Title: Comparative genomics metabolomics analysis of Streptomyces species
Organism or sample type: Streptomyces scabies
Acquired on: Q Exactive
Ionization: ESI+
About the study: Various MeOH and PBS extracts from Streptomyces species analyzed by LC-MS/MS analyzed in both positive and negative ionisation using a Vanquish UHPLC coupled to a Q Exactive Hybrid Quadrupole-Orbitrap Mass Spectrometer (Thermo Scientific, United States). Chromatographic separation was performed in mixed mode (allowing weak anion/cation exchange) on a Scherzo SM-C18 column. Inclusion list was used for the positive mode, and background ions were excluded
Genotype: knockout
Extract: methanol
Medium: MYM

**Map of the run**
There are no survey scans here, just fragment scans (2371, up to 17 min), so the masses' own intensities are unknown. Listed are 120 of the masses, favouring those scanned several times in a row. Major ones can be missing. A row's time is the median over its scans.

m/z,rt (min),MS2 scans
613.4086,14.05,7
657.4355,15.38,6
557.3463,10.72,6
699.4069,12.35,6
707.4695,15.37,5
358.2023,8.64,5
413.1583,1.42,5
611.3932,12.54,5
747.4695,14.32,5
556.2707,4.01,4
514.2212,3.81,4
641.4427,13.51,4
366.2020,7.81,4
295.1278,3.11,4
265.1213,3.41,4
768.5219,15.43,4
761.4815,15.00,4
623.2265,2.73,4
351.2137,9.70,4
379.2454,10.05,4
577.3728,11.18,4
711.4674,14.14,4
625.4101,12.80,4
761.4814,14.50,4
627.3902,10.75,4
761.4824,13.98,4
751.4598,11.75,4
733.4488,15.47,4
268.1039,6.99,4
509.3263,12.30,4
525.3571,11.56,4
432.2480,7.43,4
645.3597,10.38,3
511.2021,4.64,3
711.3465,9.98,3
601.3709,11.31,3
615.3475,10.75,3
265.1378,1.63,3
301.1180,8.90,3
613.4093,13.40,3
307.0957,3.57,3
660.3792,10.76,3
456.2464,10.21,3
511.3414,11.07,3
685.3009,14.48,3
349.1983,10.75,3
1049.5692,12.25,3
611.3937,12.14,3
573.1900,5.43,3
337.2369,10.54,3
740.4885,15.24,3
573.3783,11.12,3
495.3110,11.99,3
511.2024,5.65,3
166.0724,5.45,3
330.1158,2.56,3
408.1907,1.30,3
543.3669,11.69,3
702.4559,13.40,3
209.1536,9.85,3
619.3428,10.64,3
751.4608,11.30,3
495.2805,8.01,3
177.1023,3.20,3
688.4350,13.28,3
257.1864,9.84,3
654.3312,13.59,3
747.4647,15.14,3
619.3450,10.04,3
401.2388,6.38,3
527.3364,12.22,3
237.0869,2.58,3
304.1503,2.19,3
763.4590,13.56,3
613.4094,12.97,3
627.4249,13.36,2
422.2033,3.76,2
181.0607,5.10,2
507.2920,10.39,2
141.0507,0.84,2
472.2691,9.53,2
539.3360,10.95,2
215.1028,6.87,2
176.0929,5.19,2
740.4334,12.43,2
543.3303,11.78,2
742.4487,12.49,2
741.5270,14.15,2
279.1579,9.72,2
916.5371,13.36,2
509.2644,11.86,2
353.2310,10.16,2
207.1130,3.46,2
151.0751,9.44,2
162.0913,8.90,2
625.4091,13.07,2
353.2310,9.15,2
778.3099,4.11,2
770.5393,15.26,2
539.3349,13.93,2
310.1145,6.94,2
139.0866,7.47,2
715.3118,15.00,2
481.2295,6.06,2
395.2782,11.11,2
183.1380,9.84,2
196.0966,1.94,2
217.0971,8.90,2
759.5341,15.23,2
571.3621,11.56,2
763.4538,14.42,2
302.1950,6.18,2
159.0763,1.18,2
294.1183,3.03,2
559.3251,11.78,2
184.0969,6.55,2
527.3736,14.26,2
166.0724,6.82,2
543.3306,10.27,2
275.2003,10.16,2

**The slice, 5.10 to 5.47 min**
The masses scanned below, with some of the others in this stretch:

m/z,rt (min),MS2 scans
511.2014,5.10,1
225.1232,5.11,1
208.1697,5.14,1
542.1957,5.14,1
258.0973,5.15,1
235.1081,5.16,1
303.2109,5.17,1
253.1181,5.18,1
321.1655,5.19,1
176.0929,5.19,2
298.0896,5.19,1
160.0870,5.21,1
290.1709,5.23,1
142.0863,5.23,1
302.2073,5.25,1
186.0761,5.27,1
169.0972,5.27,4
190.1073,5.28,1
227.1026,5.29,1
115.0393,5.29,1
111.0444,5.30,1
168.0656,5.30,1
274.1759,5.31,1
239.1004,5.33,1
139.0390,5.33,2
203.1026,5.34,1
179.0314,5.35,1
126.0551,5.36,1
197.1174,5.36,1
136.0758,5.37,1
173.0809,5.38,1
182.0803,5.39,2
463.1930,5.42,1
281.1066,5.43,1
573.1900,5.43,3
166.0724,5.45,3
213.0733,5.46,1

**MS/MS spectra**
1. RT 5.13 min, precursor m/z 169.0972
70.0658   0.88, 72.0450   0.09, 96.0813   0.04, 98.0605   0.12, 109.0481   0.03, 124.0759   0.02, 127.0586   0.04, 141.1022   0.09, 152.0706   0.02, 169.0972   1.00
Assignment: Likely Cyclo(-Ala-Pro), CC1N=C(O)C2CCCN2C1=O (C8H12N2O2, [M+H]+). (p = 0.71). Class: Carboxylic acids and derivatives.
Candidates for C8H12N2O2 [M+H]+, with the chance of each:
  Cyclo(-Ala-Pro), CC1N=C(O)C2CCCN2C1=O 0.71
  other 0.29

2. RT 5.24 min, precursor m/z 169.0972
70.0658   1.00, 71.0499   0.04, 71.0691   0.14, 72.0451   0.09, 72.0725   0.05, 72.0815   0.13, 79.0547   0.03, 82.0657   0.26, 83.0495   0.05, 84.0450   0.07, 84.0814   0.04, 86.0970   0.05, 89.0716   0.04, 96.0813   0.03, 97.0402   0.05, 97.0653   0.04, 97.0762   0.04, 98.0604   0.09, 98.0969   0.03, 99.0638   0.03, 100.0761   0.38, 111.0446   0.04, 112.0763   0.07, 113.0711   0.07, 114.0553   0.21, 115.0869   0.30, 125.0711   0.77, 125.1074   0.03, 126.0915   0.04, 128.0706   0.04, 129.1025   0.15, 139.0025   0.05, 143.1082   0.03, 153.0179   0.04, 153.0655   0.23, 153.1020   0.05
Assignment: Likely formula C8H12N2O2 ([M+H]+, ion C8H13N2O2+). (p = 0.82).
Candidates for C8H12N2O2 [M+H]+, with the chance of each:
  N-prop-2-enoylpyrrolidine-2-carboxamide, C=CC(=O)NC(=O)C1CCCN1 0.09
  Cyclo(-Ala-Pro), CC1N=C(O)C2CCCN2C1=O 0.05
  other 0.86

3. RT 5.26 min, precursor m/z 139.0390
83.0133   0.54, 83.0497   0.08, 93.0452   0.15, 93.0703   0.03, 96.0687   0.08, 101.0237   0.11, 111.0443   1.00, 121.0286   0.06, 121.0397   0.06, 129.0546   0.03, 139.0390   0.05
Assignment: Ion formula C7H7O3+; adduct and structure open. (p = 0.99)

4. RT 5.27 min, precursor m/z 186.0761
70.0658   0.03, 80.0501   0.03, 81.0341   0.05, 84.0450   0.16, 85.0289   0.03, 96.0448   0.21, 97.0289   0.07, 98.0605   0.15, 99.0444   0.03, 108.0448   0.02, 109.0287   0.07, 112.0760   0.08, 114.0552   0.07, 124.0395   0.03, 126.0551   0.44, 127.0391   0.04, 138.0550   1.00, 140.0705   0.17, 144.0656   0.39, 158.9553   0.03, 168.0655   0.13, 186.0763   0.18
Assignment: Ion formula C8H12NO4+; adduct and structure open. (p = 1.00) Class: Organooxygen compounds.

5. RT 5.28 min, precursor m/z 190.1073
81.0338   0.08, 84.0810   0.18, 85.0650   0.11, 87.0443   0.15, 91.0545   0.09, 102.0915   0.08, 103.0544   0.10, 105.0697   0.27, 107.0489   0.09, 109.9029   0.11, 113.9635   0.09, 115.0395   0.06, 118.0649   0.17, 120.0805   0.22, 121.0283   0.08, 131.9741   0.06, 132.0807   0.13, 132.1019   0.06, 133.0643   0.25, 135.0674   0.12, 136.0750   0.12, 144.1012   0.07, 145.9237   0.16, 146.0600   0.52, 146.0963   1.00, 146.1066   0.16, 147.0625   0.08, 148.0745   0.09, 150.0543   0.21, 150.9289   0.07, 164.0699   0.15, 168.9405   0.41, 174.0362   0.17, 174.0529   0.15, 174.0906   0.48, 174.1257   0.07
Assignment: Neutral losses: 3 H2O to 136.0750. Ion formula C8H16NO4+; adduct and structure open. This scan alone may not settle the call. Much of the strong signal is not assigned to this ion.

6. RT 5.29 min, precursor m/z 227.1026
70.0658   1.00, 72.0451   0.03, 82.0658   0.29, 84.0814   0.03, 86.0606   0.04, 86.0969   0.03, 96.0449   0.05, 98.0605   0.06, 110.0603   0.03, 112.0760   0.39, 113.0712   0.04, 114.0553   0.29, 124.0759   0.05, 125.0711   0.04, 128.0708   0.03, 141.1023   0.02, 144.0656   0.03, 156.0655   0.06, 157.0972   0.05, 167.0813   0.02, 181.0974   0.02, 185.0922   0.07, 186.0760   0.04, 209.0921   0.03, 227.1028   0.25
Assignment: Ion formula C10H15N2O4+; adduct and structure open. (p = 0.99) Class: Carboxylic acids and derivatives.

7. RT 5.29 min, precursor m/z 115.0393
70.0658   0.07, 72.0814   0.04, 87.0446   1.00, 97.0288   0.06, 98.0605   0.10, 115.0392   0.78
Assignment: Neutral losses: CO to 87.0446. Tentative composition C5H7O3+. (p = 0.62)

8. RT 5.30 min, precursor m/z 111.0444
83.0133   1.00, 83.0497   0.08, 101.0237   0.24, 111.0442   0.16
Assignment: Neutral losses: C2H4 to 83.0133. Tentative composition C6H7O2+. (p = 0.68)

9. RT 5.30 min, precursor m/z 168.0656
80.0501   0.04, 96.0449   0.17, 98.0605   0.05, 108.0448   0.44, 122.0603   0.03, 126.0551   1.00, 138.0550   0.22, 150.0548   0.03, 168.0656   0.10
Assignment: Ion formula C8H10NO3+; adduct and structure open. (p = 0.99)

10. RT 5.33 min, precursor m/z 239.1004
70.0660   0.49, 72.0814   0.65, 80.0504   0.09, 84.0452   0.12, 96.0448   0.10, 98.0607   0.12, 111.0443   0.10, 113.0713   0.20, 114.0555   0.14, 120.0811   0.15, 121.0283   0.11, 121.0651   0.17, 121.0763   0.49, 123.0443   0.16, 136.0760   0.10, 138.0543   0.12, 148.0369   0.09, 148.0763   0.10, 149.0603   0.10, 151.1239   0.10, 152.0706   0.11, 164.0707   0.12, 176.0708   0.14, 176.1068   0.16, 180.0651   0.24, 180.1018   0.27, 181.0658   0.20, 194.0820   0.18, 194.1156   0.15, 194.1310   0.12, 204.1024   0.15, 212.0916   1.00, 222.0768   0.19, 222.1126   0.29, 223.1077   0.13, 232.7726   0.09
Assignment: Likely formula C9H16N2O4 ([M+Na]+, ion C9H16N2NaO4+). This ion alone may not settle the call. (p = 0.81)

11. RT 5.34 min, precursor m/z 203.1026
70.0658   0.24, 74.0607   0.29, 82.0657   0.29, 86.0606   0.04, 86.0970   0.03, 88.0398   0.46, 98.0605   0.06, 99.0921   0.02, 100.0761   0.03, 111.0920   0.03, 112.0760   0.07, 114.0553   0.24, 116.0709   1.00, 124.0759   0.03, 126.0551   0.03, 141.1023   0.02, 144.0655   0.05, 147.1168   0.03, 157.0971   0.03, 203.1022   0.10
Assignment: Ion formula C8H15N2O4+; adduct and structure open. (p = 0.98).
Candidates for C8H14N2O4 [M+H]+, with the chance of each:
  Ser-Pro, NC(CO)C(=O)N1CCCC1C(=O)O 0.20
  other 0.80

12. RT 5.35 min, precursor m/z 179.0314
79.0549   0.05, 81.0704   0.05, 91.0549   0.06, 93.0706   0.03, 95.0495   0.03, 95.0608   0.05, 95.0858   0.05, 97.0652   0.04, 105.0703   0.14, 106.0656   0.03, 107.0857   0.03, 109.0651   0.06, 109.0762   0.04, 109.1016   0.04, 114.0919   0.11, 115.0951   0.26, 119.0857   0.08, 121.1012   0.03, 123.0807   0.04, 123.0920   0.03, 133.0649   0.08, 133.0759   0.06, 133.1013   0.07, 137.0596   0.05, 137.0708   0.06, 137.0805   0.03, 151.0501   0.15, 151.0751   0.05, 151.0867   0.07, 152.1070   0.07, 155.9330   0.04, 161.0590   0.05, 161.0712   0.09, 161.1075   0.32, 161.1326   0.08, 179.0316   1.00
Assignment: Ion formula C7H8NaO4+; adduct and structure open. This ion alone may not settle the call.

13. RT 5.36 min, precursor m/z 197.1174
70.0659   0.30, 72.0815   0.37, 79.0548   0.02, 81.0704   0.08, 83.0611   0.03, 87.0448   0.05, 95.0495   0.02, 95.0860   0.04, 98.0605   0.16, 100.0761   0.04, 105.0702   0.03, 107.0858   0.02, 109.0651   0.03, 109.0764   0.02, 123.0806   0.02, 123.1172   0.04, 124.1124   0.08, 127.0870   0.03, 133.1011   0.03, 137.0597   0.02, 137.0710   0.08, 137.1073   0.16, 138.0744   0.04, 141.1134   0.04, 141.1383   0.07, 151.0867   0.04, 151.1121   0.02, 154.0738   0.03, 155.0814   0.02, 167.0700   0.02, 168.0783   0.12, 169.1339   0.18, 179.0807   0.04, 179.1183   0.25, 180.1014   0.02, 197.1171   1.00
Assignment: Neutral losses: C2H2O3 to 123.1172. By mass alone: 137.1073 C8H13N2+, 137.0710 C7H9N2O+, 124.1124 C8H14N+, 87.0448 C4H7O2+, 81.0704 C6H9+.

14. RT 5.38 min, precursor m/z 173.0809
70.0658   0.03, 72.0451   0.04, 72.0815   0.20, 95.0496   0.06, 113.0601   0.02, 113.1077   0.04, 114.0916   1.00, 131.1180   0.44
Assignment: Tentative composition C8H13O4+. This ion alone may not settle the call. Much of the strong signal is not assigned to this ion.

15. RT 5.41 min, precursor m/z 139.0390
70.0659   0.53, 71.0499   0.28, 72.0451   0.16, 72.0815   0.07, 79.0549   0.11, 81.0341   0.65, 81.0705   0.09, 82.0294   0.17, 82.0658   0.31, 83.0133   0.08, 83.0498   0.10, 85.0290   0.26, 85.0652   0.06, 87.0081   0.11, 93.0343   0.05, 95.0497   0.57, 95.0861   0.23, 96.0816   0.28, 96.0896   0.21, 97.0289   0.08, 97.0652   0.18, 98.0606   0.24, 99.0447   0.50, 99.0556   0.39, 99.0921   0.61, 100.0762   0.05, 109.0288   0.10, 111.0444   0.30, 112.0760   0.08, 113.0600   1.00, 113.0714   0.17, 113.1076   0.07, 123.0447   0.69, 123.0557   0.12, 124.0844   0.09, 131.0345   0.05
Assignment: Neutral losses: CO to 111.0444, CO2 to 95.0497. By mass alone: 123.0447 C7H7O2+, 111.0444 C6H7O2+, 99.0447 C5H7O2+, 95.0497 C6H7O+, 81.0341 C5H5O+.

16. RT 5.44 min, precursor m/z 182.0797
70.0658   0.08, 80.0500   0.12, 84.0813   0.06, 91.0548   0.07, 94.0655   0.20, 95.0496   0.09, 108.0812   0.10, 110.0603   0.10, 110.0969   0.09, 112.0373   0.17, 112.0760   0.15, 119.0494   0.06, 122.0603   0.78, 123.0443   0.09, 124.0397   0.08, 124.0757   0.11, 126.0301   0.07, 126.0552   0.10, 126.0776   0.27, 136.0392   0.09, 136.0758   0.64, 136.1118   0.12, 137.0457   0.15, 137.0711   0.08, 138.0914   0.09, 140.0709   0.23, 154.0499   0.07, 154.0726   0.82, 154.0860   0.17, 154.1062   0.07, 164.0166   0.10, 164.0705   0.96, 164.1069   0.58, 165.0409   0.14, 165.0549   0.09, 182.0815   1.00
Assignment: Neutral losses: H2O to 164.0705, CO to 154.0860. By mass alone: 140.0709 C7H10NO2+, 137.0457 C5H5N4O+, 136.0758 C8H10NO+, 122.0603 C7H8NO+, 94.0655 C6H8N+.

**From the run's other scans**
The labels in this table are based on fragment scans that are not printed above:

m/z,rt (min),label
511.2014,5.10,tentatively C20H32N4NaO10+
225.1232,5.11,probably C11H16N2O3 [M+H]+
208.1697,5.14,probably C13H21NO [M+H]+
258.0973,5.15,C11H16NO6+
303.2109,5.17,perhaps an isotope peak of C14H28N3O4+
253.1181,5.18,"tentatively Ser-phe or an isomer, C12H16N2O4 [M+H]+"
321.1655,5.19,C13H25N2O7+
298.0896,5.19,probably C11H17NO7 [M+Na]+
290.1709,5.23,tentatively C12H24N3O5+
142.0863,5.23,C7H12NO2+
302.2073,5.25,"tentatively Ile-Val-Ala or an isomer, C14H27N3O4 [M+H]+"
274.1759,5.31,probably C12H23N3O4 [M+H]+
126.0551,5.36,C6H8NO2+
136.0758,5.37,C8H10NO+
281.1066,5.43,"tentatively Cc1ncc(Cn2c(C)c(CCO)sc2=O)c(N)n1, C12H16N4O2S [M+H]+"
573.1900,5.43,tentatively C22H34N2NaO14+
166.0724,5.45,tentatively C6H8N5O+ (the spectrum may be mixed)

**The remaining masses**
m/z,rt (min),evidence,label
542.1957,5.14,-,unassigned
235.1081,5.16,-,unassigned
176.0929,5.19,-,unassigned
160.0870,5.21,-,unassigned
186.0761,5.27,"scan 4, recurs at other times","C8H12NO4+ (perhaps background, or a peak's tail)"
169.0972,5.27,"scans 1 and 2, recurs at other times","likely Cyclo(-Ala-Pro), C8H12N2O2 [M+H]+ (perhaps background, or a peak's tail)"
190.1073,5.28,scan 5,probably C8H16NO4+ (the spectrum may be mixed)
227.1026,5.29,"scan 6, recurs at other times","C10H15N2O4+ (perhaps background, or a peak's tail)"
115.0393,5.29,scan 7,tentatively C5H7O3+
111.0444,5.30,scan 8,tentatively C6H7O2+
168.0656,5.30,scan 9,C8H10NO3+
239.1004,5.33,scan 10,probably C9H16N2O4 [M+Na]+
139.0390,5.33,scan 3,C7H7O3+
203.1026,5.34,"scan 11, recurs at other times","C8H15N2O4+ (perhaps background, or a peak's tail)"
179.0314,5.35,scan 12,probably C7H8NaO4+
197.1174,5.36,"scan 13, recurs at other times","unassigned (perhaps background, or a peak's tail)"
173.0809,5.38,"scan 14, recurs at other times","tentatively C8H13O4+ (the spectrum may be mixed) (perhaps background, or a peak's tail)"
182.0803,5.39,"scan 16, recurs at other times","unassigned (perhaps background, or a peak's tail)"
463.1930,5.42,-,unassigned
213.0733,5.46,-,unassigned